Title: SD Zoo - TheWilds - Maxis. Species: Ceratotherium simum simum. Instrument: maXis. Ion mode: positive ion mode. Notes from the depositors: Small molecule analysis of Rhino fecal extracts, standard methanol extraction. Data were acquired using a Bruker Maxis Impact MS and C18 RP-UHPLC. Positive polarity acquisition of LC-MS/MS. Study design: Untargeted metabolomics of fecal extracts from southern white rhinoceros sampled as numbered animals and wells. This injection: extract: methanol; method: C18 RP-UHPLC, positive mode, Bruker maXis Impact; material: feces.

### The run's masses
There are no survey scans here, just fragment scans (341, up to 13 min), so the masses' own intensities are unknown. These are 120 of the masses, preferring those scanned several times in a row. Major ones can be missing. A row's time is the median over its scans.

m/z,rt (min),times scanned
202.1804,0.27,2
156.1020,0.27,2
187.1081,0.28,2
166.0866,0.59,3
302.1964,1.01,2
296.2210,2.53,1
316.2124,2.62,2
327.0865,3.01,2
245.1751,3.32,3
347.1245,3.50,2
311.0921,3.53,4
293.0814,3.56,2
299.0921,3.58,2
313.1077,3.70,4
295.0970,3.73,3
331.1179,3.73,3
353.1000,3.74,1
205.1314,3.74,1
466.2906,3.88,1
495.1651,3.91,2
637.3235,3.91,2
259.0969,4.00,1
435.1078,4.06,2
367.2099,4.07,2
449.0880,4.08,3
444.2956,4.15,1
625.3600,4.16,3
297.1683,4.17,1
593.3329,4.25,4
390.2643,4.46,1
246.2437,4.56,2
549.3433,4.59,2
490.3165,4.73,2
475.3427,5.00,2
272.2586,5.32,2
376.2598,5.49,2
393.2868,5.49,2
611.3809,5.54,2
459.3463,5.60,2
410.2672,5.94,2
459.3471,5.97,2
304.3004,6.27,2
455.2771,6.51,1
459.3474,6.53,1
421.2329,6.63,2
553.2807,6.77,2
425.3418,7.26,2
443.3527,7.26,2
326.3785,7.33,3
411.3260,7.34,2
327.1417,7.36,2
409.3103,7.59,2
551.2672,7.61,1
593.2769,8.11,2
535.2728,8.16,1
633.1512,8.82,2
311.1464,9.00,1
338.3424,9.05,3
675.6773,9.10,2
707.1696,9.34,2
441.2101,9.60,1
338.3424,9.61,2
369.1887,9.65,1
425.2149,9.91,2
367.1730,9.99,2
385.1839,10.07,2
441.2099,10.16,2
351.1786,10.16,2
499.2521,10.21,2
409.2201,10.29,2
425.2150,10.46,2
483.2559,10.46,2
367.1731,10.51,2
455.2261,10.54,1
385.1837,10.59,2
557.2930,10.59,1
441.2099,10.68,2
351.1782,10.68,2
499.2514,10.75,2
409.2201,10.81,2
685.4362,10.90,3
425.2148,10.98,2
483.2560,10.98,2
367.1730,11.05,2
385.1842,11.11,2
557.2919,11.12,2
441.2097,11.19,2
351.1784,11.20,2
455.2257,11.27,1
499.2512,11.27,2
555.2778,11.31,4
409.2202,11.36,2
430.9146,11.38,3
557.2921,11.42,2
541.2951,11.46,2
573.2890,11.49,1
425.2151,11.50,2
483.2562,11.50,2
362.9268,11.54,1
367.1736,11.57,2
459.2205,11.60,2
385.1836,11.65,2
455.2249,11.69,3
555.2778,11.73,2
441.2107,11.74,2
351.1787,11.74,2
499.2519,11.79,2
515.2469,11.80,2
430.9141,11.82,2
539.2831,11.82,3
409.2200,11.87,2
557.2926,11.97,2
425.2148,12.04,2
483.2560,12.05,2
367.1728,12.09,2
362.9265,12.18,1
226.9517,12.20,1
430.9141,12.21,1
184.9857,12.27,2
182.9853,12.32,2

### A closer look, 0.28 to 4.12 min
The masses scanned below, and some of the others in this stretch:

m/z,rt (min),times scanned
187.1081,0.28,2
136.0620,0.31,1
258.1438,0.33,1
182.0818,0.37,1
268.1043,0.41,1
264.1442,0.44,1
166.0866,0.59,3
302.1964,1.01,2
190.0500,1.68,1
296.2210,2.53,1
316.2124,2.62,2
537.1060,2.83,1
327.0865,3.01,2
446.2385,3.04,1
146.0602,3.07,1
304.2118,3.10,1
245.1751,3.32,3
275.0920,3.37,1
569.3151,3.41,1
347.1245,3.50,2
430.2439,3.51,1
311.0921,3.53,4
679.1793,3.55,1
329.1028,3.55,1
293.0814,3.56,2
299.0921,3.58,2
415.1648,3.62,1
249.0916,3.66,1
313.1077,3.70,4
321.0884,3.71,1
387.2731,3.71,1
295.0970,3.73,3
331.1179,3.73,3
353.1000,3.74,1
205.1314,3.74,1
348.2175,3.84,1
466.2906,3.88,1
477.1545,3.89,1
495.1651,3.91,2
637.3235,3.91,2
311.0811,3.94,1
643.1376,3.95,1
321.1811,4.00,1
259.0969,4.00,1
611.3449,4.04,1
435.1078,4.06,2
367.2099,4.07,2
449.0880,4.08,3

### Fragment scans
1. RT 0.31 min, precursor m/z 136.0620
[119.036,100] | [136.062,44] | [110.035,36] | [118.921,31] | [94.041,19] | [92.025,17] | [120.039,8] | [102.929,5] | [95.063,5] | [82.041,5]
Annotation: Ion formula C5H6N5+; adduct and structure open. (p = 1.00). Likely class: Imidazopyrimidines.
Fragment ions:
82.041: C3H4N3+ (C2H2N2 lost)
92.025: C4H2N3+ (CH4N2 lost)
94.041: C4H4N3+ (CH2N2 lost)
119.036: C5H3N4+ (NH3 lost)
136.062: C5H6N5+ (precursor)

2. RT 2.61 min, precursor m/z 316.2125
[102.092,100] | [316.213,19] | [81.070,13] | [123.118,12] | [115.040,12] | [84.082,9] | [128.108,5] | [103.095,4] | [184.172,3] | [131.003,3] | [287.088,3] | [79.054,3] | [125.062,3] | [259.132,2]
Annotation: Ion C16H30NO5+, likely [M+H]+ of C16H29NO5; structure open. (p = 0.90). Likely class: Fatty Acyls.
Possible structures for C16H29NO5 [M+H]+ (probability):
0.11 COC(=O)CCC(=O)OCCN1C(C)(C)CC(O)CC1(C)C
0.03 CC1(C)CC(OC(=O)CCCC(=O)O)CC(C)(C)N1CCO (in silico)
0.03 COC(=O)CCC(=O)OC1CC(C)(C)N(CCO)C(C)(C)C1 (in silico)
0.83 not listed
Fragment ions:
81.070: C6H9+
102.092: C5H12NO+
115.040: C5H7O3+
123.118: C9H15+
128.108: C7H14NO+
316.213: C16H30NO5+ (precursor)

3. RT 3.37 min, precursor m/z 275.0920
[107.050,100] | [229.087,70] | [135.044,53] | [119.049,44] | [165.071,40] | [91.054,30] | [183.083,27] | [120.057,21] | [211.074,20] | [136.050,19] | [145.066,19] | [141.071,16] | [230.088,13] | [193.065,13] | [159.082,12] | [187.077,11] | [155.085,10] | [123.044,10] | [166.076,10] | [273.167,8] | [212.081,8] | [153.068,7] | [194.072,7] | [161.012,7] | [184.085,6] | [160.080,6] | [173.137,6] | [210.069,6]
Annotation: Ion C15H15O5+, likely [M+H]+ of C15H14O5; structure open. (p = 0.97). Likely class: Stilbenes.
Possible structures for C15H14O5 [M+H]+ (probability):
0.06 O=C(O)C(Cc1ccc(O)cc1)c1cc(O)cc(O)c1 (in silico)
0.03 3-(2,4-dihydroxyphenyl)-2-(4-hydroxyphenyl)propanoic acid, O=C(O)C(Cc1ccc(O)cc1O)c1ccc(O)cc1
0.03 O=C(O)C(Cc1cccc(O)c1)c1cc(O)cc(O)c1 (in silico)
0.88 not listed
Fragment ions:
91.054: C7H7+
107.050: C7H7O+
119.049: C8H7O+
120.057: C8H8O+•
135.044: C8H7O2+
145.066: C10H9O+
155.085: C12H11+
165.071: C13H9+
187.077: C12H11O2+ (C3H4O3 lost)
193.065: C14H9O+
229.087: C14H13O3+ (CH2O2 lost)

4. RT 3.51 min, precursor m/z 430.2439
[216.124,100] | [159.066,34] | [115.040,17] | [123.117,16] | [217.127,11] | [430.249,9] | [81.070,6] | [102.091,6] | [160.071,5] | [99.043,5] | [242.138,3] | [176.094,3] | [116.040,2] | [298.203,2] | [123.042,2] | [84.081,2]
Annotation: Likely COC(=O)CCC(=O)OCCN1C(C)(C)CC(OC(=O)CCC(=O)OC)CC1(C)C (C21H35NO8, [M+H]+). (p = 0.78). Likely class: Carboxylic acids and derivatives.
Possible structures for C21H35NO8 [M+H]+ (probability):
0.78 COC(=O)CCC(=O)OCCN1C(C)(C)CC(OC(=O)CCC(=O)OC)CC1(C)C
0.22 not listed
Fragment ions:
81.070: C6H9+
102.091: C5H12NO+
115.040: C5H7O3+ from *C(=O)CCC(=O)OC
123.117: C9H15+
159.066: C7H11O4+ from *CCOC(=O)CCC(=O)OC
216.124: C10H18NO4+
430.249: C21H36NO8+ (precursor)

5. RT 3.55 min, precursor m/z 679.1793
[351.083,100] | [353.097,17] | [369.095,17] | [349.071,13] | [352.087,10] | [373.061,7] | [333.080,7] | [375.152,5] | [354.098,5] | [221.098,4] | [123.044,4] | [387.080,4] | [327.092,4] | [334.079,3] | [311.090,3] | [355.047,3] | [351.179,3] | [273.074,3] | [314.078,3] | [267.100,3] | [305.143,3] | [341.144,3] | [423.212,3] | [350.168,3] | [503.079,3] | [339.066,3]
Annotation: Best ion formula, uncertain: C36H32NaO12+. (p = 0.58).
Fragment ions:
221.098: C16H13O+
333.080: C11H18NaO10+
369.095: C18H18NaO7+

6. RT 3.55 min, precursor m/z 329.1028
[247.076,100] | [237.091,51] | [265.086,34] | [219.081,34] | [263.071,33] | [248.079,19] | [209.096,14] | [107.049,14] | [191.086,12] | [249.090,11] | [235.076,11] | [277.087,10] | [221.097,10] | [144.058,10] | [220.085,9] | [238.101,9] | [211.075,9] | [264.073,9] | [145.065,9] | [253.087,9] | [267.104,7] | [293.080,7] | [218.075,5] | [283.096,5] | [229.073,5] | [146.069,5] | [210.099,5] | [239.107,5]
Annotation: Ion C18H17O6+, likely [M+H]+ of C18H16O6; structure open. (p = 0.90).
Fragment ions:
107.049: C7H7O+
145.065: C10H9O+
191.086: C15H11+
209.096: C15H13O+
211.075: C14H11O2+
219.081: C16H11O+
221.097: C16H13O+
235.076: C16H11O2+ (C2H6O4 lost)
237.091: C16H13O2+ (C2H4O4 lost)
239.107: C16H15O2+ (C2H2O4 lost)
247.076: C17H11O2+
253.087: C16H13O3+ (C2H4O3 lost)
263.071: C17H11O3+
265.086: C17H13O3+ (CH2O2 + H2O lost)
283.096: C17H15O4+ (CH2O2 lost)
293.080: C18H13O4+ (2 H2O lost)

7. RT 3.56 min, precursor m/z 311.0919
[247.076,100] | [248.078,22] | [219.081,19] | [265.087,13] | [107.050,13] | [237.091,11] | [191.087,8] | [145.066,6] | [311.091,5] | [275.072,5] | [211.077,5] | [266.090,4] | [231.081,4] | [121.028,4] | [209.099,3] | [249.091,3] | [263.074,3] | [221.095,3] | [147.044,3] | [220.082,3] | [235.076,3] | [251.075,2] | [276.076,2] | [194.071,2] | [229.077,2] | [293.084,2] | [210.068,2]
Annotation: Comes out with scan 6, and together they fit one molecule, C18H16O6, as [M+H]+ there and [M+H-H2O]+ here. The ion is then C18H15O5+.
Fragment ions:
107.050: C7H7O+
145.066: C10H9O+
191.087: C15H11+
211.077: C14H11O2+
219.081: C16H11O+ (C2H4O4 lost)
231.081: C17H11O+ (CH4O4 lost)
237.091: C16H13O2+ (C2H2O3 lost)
247.076: C17H11O2+ (CH2O2 + H2O lost)
265.087: C17H13O3+ (CH2O2 lost)
275.072: C18H11O3+ (2 H2O lost)
311.091: C18H15O5+ (precursor)

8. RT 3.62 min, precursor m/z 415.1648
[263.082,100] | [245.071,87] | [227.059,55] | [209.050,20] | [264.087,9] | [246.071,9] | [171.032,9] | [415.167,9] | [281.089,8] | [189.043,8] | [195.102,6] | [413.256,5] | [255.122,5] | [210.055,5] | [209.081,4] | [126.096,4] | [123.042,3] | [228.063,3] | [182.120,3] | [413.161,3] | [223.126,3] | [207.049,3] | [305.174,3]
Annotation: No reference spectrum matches. Tentative formulas, best first: C17H27N4O6S+, score 0.13.

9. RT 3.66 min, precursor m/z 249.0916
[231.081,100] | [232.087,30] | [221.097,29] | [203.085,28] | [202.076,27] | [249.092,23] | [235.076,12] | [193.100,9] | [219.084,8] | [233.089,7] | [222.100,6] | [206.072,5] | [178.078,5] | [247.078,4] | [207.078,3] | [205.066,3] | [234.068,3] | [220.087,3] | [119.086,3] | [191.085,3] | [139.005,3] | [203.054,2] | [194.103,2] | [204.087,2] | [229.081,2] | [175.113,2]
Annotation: Ion C17H13O2+, likely [M+H]+ of C17H12O2; structure open. (p = 0.86).
Possible structures for C17H12O2 [M+H]+ (probability):
0.08 3,3'-spirobi[indene]-4,4'-diol, Oc1cccc2c1C1(C=C2)C=Cc2cccc(O)c21
0.06 10,12-dihydrobenzo[b]xanthen-9-one, O=C1C=Cc2cc3c(cc2C1)Cc1ccccc1O3
0.86 not listed
Fragment ions:
203.085: C16H11+ (CH2O2 lost)
221.097: C16H13O+ (CO lost)
231.081: C17H11O+ (H2O lost)
235.076: C16H11O2+ (CH2 lost)
249.092: C17H13O2+ (precursor)

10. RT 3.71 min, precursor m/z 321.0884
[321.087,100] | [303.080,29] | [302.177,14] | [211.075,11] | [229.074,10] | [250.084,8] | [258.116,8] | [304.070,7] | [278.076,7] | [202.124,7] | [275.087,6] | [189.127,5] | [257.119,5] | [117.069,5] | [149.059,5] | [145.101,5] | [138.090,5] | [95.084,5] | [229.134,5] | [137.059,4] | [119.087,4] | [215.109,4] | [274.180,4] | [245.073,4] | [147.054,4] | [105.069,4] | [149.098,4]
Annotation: Ion formula C18H13N2O4+; adduct and structure open. This scan alone may not settle the call.

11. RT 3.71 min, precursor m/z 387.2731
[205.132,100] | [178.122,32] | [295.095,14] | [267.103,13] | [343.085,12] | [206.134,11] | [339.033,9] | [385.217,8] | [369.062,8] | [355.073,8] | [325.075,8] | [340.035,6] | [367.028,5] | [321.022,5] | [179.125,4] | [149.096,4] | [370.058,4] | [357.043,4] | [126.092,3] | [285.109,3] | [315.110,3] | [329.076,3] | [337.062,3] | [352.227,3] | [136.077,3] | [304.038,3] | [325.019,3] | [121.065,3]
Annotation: Ion formula C20H36N4NaO2+; adduct and structure open. This scan alone may not settle the call. (p = 0.96).
Fragment ions:
205.132: C10H18N2NaO+

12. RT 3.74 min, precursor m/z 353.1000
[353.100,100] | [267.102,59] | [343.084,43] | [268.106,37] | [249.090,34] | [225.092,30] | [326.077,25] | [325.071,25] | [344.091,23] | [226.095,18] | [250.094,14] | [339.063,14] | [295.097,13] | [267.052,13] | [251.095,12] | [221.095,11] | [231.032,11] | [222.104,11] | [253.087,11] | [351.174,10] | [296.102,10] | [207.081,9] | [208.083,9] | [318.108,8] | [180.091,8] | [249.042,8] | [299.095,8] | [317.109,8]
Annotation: Ion C18H18NaO6+, likely [M+Na]+ of C18H18O6; structure open. This scan alone may not settle the call. (p = 0.72).
Fragment ions:
207.081: C15H11O+
221.095: C14H14NaO+
222.104: C16H14O+•
225.092: C15H13O2+
249.090: C15H14NaO2+
253.087: C16H13O3+
267.102: C17H15O3+ (CH3NaO3 lost)
295.097: C18H15O4+
296.102: C16H17NaO4+•
325.071: C16H14NaO6+ (C2H4 lost)
326.077: C16H15NaO6+•
353.100: C18H18NaO6+ (precursor)

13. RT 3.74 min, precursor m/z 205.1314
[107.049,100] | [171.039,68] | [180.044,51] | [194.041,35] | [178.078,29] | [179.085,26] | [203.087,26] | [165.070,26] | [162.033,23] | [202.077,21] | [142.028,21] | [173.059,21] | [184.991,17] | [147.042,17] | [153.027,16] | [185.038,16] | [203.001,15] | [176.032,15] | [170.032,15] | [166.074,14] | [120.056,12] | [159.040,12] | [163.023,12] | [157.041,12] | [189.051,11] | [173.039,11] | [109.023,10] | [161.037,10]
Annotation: Best ion formula, uncertain: C10H18N2NaO+. This ion alone may not settle the call. Much of the strong signal is not assigned to this ion.

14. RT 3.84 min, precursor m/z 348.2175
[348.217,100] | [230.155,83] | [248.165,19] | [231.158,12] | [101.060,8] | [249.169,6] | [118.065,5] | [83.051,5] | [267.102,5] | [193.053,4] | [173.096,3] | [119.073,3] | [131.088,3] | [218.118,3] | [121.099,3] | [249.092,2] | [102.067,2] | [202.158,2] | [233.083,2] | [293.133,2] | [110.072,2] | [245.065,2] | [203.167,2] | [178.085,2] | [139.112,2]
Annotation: Best ion formula, uncertain: C20H30NO4+. (p = 0.89).
Possible structures for C20H30NO4 [M]+ (probability):
0.13 O=C(O)CCCCCCCC=Cc1cccc[n+]1CCCCC(=O)O (in silico)
0.04 O=C(O)CCCCCCCC=Cc1ccc[n+](CCCCC(=O)O)c1 (in silico)
0.83 not listed
Fragment ions:
101.060: C5H9O2+
118.065: C8H8N+
230.155: C15H20NO+
248.165: C15H22NO2+
348.217: C20H30NO4+ (precursor)

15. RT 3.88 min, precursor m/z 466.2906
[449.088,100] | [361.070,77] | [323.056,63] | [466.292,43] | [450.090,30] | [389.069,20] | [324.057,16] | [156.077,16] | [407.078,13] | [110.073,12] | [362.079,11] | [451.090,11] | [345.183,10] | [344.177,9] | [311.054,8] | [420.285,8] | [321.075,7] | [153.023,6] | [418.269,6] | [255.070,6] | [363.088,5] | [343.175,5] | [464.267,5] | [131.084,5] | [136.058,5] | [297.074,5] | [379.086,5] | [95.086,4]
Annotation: Best ion formula, uncertain: C24H40N3O6+. This scan alone may not settle the call. Much of the strong signal is not assigned to this ion.

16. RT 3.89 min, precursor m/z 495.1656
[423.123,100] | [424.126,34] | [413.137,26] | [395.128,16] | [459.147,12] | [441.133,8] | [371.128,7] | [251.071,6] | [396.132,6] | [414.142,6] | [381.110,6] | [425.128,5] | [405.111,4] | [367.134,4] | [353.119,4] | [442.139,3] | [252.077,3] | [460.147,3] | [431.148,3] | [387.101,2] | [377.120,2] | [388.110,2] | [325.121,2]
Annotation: Best ion formula, uncertain: C27H27O9+. (p = 0.52).
Fragment ions:
251.071: C16H11O3+
353.119: C24H17O3+
367.134: C25H19O3+
371.128: C24H19O4+
395.128: C26H19O4+
405.111: C27H17O4+
413.137: C26H21O5+
423.123: C27H19O5+
441.133: C27H21O6+ (3 H2O lost)
459.147: C27H23O7+ (2 H2O lost)

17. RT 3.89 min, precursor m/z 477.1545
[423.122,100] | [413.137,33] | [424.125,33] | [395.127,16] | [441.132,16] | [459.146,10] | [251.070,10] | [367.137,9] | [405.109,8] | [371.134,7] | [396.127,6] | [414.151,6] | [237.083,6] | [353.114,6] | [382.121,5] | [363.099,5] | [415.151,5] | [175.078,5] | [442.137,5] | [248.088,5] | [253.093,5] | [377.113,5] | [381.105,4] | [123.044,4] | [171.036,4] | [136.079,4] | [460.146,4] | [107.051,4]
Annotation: Best ion formula, uncertain: C27H25O8+. This scan alone may not settle the call. (p = 0.74).
Fragment ions:
251.070: C16H11O3+
423.122: C27H19O5+ (3 H2O lost)
441.132: C27H21O6+ (2 H2O lost)
459.146: C27H23O7+ (H2O lost)

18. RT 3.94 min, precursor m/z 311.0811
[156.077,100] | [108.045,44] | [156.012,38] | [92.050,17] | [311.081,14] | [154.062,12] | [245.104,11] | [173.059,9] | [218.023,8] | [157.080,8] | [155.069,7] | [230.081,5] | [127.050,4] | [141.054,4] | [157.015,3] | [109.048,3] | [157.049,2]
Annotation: Likely Sulfadimethoxine, COc1cc(NS(=O)(=O)c2ccc(N)cc2)nc(OC)n1 (C12H14N4O4S, [M+H]+). (p = 0.79).
Possible structures for C12H14N4O4S [M+H]+ (probability):
0.79 Sulfadimethoxine, COc1cc(NS(=O)(=O)c2ccc(N)cc2)nc(OC)n1
0.09 sulphamoprine, COc1cc(OC)nc(NS(=O)(=O)c2ccc(N)cc2)n1
0.05 Sulfadoxine, COc1ncnc(NS(=O)(=O)c2ccc(N)cc2)c1OC
0.07 not listed
Fragment ions:
92.050: C6H6N+ from *c1ccc(N)cc1
108.045: C6H6NO+
127.050: C5H7N2O2+
154.062: C6H8N3O2+ from *Nc1cc(OC)nc(OC)n1
156.012: C6H6NO2S+ from *S(=O)(=O)c1ccc(N)cc1
156.077: C6H10N3O2+ from *Nc1cc(OC)nc(OC)n1
218.023: C6H8N3O4S+ from *S(=O)(=O)Nc1cc(OC)nc(OC)n1
245.104: C12H13N4O2+ (H2O2S lost)
311.081: C12H15N4O4S+ (precursor)

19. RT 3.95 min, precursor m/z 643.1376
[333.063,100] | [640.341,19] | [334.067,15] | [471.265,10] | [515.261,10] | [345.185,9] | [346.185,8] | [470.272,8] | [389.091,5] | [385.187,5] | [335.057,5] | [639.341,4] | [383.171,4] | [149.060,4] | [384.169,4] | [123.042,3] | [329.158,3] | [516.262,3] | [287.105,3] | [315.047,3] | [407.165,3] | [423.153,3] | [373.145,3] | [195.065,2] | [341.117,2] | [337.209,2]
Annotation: Comes out with scan 18, and together they fit one molecule, C12H14N4O4S, as [M+H]+ there and [2M+Na]+ here. Likely Sulfadimethoxine, COc1cc(NS(=O)(=O)c2ccc(N)cc2)nc(OC)n1 (C12H14N4O4S, [2M+Na]+). This ion alone may not settle the call. (p = 0.74)

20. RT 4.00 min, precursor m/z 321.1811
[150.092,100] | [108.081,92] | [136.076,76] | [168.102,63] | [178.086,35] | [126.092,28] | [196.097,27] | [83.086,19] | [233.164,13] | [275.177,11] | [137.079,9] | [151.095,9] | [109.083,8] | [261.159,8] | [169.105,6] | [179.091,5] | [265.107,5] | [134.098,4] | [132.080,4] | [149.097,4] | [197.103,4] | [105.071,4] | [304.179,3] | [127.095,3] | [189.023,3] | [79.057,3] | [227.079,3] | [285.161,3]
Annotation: Ion C17H25N2O4+, likely [M+H]+ of C17H24N2O4; structure open. (p = 0.90).
Fragment ions:
83.086: C6H11+
108.081: C7H10N+
126.092: C7H12NO+
136.076: C8H10NO+
149.097: C10H13O+
150.092: C9H12NO+
168.102: C9H14NO2+
196.097: C10H14NO3+
261.159: C15H21N2O2+ (C2H4O2 lost)
275.177: C16H23N2O2+ (CH2O2 lost)

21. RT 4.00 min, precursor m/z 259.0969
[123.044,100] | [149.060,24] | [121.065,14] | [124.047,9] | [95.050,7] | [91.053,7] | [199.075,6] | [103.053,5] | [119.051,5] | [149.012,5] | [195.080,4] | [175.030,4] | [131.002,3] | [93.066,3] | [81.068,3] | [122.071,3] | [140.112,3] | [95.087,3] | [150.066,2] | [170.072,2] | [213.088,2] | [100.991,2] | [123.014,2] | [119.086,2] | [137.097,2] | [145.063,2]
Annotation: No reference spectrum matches. No confident formula. Fragments with one fitting formula: 121.065 C8H9O+, 95.050 C6H7O+.

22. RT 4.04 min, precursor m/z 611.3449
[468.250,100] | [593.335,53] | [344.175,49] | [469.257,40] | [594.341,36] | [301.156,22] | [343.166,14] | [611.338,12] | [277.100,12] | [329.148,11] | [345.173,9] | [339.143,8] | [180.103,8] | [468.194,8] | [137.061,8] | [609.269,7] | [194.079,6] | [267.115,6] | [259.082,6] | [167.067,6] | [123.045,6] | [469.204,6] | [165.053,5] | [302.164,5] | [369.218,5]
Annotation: Ion C33H47N4O7+, likely [M+H]+ of C33H46N4O7; structure open. (p = 0.96). Likely class: Tetrapyrroles and derivatives.
Possible structures for C33H46N4O7 [M+H]+ (probability):
0.06 CCC1C(C=C2NC(Cc3[nH]c(CC4NC(=O)C(C(C)O)=C4C)c(C)c3CCC(=O)O)=C(CCC(=O)O)C2C)NC(=O)C1C
0.06 CC=C1C(O)NC(Cc2[nH]c(C=c3[nH]c(=C(O)C4NC(=O)C(C)C4CC)c(C)c3CCC(=O)O)c(CCC(=O)O)c2C)C1C
0.88 not listed
Fragment ions:
167.067: C4H11N2O5+
180.103: C10H14NO2+
259.082: C11H15O7+
267.115: C16H15N2O2+
301.156: C17H21N2O3+
302.164: C20H20N3+
343.166: C19H23N2O4+
344.175: C22H22N3O+
345.173: C21H21N4O+
369.218: C22H29N2O3+
468.250: C26H34N3O5+
469.257: C26H35N3O5+•
593.335: C33H45N4O6+ (H2O lost)
594.341: C33H46N4O6+•

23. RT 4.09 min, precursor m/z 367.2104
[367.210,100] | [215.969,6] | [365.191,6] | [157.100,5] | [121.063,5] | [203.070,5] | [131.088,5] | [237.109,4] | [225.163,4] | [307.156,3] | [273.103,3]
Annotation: Best ion formula, uncertain: C18H32NaO6+. This scan alone may not settle the call.

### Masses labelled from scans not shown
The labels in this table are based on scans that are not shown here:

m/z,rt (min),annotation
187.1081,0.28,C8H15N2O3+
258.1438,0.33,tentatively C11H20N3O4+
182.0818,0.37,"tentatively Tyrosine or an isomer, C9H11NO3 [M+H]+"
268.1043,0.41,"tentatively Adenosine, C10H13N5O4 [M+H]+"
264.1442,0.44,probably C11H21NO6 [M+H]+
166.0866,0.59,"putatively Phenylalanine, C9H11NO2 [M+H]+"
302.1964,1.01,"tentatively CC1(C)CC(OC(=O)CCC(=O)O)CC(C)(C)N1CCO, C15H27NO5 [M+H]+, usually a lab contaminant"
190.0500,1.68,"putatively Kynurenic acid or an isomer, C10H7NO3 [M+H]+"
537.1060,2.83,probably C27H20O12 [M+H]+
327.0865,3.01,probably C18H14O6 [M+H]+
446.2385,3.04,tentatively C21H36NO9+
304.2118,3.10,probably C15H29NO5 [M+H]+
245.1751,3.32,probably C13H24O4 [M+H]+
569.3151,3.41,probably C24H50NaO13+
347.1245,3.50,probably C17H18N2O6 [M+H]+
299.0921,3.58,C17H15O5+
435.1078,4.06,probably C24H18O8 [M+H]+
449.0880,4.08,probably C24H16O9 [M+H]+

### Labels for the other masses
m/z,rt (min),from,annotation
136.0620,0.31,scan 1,C5H6N5+
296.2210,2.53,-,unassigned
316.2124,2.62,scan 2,probably C16H29NO5 [M+H]+
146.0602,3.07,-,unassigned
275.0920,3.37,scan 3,probably C15H14O5 [M+H]+
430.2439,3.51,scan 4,"likely COC(=O)CCC(=O)OCCN1C(C)(C)CC(OC(=O)CCC(=O)OC)CC1(C)C, C21H35NO8 [M+H]+, usually a lab contaminant"
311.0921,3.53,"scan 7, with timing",probably [M+H-H2O]+ of the molecule that gives 329.1028 (C18H16O6)
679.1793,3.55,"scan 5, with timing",probably [2M+Na]+ of the molecule that gives 329.1028 (C18H16O6)
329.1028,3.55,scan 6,probably C18H16O6 [M+H]+
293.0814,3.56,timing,probably [M+H-2H2O]+ of the molecule that gives 329.1028 (C18H16O6)
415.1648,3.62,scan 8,unassigned
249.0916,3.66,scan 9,probably C17H12O2 [M+H]+
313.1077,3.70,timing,probably [M+H-H2O]+ of the molecule that gives 353.1000 (C18H18O6)
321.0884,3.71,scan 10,probably C18H13N2O4+
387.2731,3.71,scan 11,probably C20H36N4NaO2+
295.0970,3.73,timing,probably [M+H-2H2O]+ of the molecule that gives 353.1000 (C18H18O6)
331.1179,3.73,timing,probably [M+H]+ of the molecule that gives 353.1000 (C18H18O6)
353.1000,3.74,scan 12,probably C18H18O6 [M+Na]+
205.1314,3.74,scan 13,tentatively C10H18N2NaO+ (the spectrum may be mixed)
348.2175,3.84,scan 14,tentatively C20H30NO4+
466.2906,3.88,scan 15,tentatively C24H40N3O6+ (the spectrum may be mixed)
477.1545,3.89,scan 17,tentatively C27H25O8+
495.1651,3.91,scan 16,tentatively C27H27O9+
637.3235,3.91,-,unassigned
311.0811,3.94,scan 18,"likely Sulfadimethoxine, C12H14N4O4S [M+H]+, often an added standard"
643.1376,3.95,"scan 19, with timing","probably [2M+Na]+ of the molecule that gives 311.0811 (likely Sulfadimethoxine), often an added standard"
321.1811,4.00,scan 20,probably C17H24N2O4 [M+H]+
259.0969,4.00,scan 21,unassigned
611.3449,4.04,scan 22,probably C33H46N4O7 [M+H]+
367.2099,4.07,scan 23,tentatively C18H32NaO6+

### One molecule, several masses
- At 3.55 min, 4 masses probably come from one molecule, C18H16O6: 329.1028 [M+H]+, 311.0921 [M+H-H2O]+, 293.0814 [M+H-2H2O]+ and 679.1793 [2M+Na]+.
- At 3.74 min, 4 masses probably come from one molecule, C18H18O6: 353.1000 [M+Na]+, 331.1179 [M+H]+, 313.1077 [M+H-H2O]+ and 295.0970 [M+H-2H2O]+.
- At 3.94 min, 2 masses probably come from one molecule, likely Sulfadimethoxine (C12H14N4O4S), often an added standard: 311.0811 [M+H]+ and 643.1376 [2M+Na]+.